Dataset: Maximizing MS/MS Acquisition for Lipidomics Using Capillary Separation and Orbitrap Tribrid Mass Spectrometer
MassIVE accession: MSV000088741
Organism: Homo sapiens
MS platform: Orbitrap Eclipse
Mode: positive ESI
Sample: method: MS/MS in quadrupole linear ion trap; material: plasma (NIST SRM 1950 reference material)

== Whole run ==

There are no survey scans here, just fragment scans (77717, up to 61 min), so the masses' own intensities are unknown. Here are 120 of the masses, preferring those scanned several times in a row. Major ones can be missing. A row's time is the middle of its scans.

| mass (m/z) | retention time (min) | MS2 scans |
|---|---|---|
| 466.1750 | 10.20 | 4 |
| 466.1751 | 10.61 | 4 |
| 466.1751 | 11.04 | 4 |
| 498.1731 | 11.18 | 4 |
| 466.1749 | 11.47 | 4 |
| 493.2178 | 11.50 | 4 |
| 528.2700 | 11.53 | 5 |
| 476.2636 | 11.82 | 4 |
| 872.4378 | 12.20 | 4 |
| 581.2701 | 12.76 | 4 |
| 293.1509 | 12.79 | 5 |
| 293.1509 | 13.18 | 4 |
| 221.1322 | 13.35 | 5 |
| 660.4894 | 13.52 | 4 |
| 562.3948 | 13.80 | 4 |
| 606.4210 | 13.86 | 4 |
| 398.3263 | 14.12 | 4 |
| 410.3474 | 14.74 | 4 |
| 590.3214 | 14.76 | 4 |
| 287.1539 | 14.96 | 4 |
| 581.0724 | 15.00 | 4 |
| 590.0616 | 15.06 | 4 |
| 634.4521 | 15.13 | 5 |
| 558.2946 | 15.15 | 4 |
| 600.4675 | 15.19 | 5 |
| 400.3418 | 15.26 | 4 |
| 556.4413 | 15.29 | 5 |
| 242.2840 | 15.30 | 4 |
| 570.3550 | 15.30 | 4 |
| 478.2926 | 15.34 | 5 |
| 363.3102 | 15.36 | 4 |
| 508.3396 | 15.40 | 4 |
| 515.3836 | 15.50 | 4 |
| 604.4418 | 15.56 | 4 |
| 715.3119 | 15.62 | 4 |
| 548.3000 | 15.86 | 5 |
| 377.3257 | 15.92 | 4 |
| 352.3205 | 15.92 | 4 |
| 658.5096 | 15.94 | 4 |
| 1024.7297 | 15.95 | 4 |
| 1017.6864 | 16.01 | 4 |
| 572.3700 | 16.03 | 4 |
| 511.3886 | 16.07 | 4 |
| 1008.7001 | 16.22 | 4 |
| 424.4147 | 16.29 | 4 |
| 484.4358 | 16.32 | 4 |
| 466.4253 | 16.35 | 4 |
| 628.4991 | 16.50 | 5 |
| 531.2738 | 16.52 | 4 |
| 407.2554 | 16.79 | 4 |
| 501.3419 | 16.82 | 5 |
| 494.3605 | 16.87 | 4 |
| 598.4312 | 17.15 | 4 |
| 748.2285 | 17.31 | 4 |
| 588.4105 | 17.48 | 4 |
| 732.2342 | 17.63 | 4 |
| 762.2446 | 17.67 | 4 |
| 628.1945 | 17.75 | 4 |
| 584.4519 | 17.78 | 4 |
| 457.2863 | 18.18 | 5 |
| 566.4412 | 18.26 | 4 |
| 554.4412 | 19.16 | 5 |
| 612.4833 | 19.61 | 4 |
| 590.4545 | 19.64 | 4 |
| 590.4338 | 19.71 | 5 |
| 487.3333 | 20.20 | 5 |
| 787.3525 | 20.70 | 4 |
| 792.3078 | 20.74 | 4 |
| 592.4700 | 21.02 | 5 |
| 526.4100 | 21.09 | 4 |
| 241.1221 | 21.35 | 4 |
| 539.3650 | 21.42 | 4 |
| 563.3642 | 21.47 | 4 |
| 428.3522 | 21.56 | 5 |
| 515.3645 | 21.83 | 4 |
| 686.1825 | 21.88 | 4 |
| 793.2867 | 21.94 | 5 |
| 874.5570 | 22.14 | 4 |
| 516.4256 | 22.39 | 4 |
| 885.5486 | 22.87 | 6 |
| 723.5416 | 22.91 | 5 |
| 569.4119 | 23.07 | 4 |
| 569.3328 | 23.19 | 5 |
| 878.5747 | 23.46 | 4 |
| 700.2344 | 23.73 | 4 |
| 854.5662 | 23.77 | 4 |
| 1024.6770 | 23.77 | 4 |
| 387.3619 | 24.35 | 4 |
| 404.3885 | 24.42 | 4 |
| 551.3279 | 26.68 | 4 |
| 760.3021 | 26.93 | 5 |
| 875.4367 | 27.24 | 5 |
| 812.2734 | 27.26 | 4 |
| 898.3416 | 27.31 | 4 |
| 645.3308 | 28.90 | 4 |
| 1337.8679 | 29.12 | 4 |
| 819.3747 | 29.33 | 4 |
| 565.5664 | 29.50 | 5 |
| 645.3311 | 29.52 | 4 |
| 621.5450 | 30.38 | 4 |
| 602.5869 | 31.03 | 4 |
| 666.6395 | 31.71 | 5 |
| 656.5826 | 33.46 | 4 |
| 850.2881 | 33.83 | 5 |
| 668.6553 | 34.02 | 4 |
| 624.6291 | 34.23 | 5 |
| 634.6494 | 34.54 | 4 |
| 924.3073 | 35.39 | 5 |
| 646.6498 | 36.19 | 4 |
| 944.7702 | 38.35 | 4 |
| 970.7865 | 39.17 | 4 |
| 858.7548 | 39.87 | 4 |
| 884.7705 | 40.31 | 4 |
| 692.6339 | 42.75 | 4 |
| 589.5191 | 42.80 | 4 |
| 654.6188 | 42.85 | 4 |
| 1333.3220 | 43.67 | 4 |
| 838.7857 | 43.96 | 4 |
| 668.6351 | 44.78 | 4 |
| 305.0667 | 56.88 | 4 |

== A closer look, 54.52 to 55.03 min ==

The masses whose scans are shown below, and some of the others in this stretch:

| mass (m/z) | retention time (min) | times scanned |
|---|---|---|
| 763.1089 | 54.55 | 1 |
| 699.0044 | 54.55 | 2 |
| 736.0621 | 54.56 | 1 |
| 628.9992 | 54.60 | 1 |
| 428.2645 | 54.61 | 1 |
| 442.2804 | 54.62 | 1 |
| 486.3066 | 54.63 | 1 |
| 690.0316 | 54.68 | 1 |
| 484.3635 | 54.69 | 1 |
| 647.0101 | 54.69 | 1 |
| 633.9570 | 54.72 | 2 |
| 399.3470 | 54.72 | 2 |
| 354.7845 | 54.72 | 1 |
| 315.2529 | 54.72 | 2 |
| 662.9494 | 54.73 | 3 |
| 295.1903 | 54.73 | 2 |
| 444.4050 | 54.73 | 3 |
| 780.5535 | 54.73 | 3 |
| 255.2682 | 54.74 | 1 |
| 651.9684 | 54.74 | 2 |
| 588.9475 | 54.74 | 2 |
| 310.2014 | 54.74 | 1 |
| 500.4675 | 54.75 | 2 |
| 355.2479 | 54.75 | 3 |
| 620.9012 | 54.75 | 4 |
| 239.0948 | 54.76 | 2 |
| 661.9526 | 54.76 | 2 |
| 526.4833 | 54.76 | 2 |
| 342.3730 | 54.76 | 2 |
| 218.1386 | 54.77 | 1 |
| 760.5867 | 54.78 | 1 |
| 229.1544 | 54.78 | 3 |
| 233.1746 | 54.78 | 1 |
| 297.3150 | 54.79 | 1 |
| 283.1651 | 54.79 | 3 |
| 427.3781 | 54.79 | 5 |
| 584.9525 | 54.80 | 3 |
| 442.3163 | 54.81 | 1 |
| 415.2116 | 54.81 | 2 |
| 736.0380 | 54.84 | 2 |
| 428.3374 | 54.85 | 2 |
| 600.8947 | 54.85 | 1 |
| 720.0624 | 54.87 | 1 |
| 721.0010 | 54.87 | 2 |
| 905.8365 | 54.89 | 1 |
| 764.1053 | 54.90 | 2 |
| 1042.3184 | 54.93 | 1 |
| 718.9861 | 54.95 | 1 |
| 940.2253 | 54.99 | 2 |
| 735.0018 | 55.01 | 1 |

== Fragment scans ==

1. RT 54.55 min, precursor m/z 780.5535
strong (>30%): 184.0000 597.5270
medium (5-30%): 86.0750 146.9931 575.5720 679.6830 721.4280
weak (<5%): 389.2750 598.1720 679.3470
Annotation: Probably PC 36:5, C44H78NO8P, as [M+H]+.
Assigned peaks: m/z 184.0000 C3H7NO6P+; m/z 597.5270 C43H67N+•

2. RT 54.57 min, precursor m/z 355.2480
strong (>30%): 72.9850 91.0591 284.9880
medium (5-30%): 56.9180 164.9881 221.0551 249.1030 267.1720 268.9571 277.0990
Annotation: Likely siloxane background ion. This scan alone may not settle the call.

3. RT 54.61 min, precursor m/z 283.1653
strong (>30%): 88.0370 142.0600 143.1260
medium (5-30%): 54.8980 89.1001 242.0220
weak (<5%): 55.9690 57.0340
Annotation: Ion formula probably C14H23N2O4+. This scan alone may not settle the call. Some main peaks are unassigned, so the spectrum may be mixed.

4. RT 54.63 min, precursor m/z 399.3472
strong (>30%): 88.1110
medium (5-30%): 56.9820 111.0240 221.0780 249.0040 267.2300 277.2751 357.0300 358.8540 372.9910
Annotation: Ion formula probably C24H47O4+. Some main peaks are unassigned, so the spectrum may be mixed.

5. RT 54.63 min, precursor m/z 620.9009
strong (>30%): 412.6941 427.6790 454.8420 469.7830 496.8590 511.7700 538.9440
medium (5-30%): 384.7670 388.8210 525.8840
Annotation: Likely inorganic or metal-containing ion.

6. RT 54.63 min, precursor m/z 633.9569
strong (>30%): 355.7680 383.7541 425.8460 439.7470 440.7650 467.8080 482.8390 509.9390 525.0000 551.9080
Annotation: Likely inorganic or metal-containing ion.

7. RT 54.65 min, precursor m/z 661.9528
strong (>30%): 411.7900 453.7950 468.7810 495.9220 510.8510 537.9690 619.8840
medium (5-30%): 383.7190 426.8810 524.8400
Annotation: Likely inorganic or metal-containing ion.

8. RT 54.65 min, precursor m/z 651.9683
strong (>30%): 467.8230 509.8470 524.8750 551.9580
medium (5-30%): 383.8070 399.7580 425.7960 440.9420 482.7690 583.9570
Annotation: Likely inorganic or metal-containing ion.

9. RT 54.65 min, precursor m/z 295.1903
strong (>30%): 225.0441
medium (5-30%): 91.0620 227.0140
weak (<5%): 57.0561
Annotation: Likely siloxane background ion. This scan alone may not settle the call.

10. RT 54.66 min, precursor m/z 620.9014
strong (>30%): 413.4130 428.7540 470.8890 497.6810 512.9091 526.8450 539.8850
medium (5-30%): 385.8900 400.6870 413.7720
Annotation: Likely inorganic or metal-containing ion.

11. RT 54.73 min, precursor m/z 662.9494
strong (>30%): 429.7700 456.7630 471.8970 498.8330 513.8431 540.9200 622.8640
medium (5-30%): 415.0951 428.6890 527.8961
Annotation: Likely inorganic or metal-containing ion.

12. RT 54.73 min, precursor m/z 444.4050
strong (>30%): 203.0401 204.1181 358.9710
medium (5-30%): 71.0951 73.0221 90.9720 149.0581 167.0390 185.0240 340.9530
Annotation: The ion is C26H54NO4+. This scan alone may not settle the call. Some main peaks are unassigned, so the spectrum may be mixed.

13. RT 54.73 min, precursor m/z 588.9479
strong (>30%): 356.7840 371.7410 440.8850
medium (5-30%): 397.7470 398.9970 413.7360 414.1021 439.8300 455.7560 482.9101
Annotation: Likely inorganic or metal-containing ion.

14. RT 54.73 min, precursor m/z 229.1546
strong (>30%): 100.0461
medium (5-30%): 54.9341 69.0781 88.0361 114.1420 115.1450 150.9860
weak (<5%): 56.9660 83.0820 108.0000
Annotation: Ion formula probably C11H21N2O3+. This scan alone may not settle the call. Some main peaks are unassigned, so the spectrum may be mixed.

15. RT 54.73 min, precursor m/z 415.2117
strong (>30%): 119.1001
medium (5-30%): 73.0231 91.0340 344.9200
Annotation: Ion formula probably C24H31O6+. This scan alone may not settle the call. Some main peaks are unassigned, so the spectrum may be mixed.

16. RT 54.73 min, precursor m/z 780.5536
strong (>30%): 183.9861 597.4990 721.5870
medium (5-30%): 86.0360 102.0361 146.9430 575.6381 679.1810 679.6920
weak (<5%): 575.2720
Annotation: Ion formula probably C42H80NNaO8P+. This ion alone may not settle the call.

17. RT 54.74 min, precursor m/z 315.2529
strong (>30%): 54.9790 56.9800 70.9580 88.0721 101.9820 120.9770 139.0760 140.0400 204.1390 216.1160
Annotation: Ion formula probably C18H35O4+. Some main peaks are unassigned, so the spectrum may be mixed.

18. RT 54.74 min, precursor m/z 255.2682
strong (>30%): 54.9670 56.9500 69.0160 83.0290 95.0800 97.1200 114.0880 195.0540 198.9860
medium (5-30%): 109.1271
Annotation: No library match. Formula: undetermined.

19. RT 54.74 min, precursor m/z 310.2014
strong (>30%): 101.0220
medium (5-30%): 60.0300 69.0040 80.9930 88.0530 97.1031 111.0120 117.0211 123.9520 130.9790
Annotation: Ion formula probably C17H28NO4+.

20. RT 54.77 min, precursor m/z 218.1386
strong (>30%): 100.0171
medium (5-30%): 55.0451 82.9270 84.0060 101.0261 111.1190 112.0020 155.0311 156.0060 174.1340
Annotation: Ion formula probably C10H20NO4+.

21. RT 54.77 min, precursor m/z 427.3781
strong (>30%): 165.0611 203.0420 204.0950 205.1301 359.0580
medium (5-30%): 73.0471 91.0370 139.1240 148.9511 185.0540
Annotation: The ion is C26H51O4+. This scan alone may not settle the call. Some main peaks are unassigned, so the spectrum may be mixed.

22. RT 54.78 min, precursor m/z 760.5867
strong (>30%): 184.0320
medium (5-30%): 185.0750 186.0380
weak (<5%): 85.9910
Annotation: Ion formula probably C42H83NO8P+. This scan alone may not settle the call.

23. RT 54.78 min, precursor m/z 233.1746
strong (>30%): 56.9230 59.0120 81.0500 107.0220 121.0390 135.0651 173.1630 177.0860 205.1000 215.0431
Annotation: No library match. Formula: undetermined.

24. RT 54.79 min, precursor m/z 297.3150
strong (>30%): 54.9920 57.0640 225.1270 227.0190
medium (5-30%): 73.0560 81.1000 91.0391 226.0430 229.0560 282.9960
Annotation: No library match. Formula: undetermined.

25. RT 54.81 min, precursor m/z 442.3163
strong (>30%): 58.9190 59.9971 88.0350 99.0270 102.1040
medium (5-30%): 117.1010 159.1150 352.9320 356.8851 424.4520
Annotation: Ion formula probably C24H44NO6+. Some main peaks are unassigned, so the spectrum may be mixed.

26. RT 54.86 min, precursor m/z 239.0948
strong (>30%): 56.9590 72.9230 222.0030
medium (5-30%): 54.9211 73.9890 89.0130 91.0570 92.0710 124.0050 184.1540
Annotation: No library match. Formula: undetermined.

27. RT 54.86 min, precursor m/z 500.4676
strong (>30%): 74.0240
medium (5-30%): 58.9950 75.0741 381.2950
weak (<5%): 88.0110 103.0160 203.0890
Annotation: Ion formula probably C30H62NO4+.
Assigned peaks: m/z 74.0240 C2H4NO2+

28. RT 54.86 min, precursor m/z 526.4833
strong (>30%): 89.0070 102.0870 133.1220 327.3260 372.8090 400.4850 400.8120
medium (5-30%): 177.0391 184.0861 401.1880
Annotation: Ion formula probably C32H64NO4+. Some main peaks are unassigned, so the spectrum may be mixed.

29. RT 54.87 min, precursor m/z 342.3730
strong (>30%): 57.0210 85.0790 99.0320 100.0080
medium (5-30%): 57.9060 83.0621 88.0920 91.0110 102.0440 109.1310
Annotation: Ion formula probably C22H48NO+. Some main peaks are unassigned, so the spectrum may be mixed.

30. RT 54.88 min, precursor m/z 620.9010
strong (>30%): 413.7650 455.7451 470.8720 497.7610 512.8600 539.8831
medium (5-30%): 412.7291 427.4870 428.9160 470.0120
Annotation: Likely inorganic or metal-containing ion.

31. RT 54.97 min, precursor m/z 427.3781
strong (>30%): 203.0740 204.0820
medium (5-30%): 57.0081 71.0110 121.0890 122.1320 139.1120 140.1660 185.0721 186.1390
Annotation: The ion is C26H51O4+. This scan alone may not settle the call. Some main peaks are unassigned, so the spectrum may be mixed.

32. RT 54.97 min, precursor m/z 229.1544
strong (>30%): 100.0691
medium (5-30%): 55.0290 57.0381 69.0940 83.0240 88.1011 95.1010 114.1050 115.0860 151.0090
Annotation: Ion formula probably C11H21N2O3+. This scan alone may not settle the call. Some main peaks are unassigned, so the spectrum may be mixed.

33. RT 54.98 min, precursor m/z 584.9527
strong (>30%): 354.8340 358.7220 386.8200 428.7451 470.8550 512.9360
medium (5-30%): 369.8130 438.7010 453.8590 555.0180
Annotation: Likely inorganic or metal-containing ion.

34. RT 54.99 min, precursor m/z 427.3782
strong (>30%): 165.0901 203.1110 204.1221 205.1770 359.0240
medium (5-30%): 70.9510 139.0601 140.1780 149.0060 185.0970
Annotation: Ion formula probably C26H51O4+. Some main peaks are unassigned, so the spectrum may be mixed.

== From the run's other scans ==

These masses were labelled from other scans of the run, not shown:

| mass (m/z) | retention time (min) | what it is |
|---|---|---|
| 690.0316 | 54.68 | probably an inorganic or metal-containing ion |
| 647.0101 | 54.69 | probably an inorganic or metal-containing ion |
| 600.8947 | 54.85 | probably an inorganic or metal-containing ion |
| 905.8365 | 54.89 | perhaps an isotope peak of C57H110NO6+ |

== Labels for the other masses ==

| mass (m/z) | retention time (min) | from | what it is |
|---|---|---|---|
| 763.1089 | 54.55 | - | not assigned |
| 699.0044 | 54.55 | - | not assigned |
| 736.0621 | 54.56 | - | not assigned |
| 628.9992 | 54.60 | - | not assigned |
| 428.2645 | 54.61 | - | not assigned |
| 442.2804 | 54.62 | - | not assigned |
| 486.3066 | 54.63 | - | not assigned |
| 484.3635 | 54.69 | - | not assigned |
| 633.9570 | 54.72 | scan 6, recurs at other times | probably an inorganic or metal-containing ion (perhaps background, or a peak's tail) |
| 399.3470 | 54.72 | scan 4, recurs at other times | tentatively C24H47O4+ (the spectrum may be mixed) (perhaps background, or a peak's tail) |
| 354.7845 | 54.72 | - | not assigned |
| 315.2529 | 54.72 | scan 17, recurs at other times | tentatively C18H35O4+ (the spectrum may be mixed) (perhaps background, or a peak's tail) |
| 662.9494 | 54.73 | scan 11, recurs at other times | probably an inorganic or metal-containing ion (perhaps background, or a peak's tail) |
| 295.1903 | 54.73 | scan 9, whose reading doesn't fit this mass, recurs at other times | not assigned (perhaps background, or a peak's tail) |
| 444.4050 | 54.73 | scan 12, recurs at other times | probably C26H54NO4+ (the spectrum may be mixed) (perhaps background, or a peak's tail) |
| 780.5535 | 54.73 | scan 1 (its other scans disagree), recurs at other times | likely PC 36:5, C44H78NO8P [M+H]+ (perhaps background, or a peak's tail) |
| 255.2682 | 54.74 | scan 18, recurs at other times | not assigned (perhaps background, or a peak's tail) |
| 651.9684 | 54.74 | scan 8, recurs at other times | probably an inorganic or metal-containing ion (perhaps background, or a peak's tail) |
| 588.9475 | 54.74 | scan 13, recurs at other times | probably an inorganic or metal-containing ion (perhaps background, or a peak's tail) |
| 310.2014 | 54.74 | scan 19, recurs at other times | tentatively C17H28NO4+ (perhaps background, or a peak's tail) |
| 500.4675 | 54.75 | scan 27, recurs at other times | tentatively C30H62NO4+ (perhaps background, or a peak's tail) |
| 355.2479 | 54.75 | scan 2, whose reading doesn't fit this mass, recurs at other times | not assigned (perhaps background, or a peak's tail) |
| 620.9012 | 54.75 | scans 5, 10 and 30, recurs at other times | probably an inorganic or metal-containing ion (perhaps background, or a peak's tail) |
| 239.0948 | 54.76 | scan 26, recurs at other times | not assigned (perhaps background, or a peak's tail) |
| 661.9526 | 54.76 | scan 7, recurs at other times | probably an inorganic or metal-containing ion (perhaps background, or a peak's tail) |
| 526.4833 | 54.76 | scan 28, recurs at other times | tentatively C32H64NO4+ (the spectrum may be mixed) (perhaps background, or a peak's tail) |
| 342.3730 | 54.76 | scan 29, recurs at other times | tentatively C22H48NO+ (the spectrum may be mixed) (perhaps background, or a peak's tail) |
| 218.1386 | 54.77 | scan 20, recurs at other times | tentatively C10H20NO4+ (perhaps background, or a peak's tail) |
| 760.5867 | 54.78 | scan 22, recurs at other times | tentatively C42H83NO8P+ (perhaps background, or a peak's tail) |
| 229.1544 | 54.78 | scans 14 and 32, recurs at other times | tentatively C11H21N2O3+ (the spectrum may be mixed) (perhaps background, or a peak's tail) |
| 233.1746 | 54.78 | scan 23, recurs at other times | not assigned (perhaps background, or a peak's tail) |
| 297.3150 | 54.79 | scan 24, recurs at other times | not assigned (perhaps background, or a peak's tail) |
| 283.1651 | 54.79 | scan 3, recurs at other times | tentatively C14H23N2O4+ (the spectrum may be mixed) (perhaps background, or a peak's tail) |
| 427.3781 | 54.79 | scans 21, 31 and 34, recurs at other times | probably C26H51O4+ (the spectrum may be mixed) (perhaps background, or a peak's tail) |
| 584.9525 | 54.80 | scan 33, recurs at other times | probably an inorganic or metal-containing ion (perhaps background, or a peak's tail) |
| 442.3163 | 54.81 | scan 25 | tentatively C24H44NO6+ (the spectrum may be mixed) |
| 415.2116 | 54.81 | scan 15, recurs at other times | tentatively C24H31O6+ (the spectrum may be mixed) (perhaps background, or a peak's tail) |
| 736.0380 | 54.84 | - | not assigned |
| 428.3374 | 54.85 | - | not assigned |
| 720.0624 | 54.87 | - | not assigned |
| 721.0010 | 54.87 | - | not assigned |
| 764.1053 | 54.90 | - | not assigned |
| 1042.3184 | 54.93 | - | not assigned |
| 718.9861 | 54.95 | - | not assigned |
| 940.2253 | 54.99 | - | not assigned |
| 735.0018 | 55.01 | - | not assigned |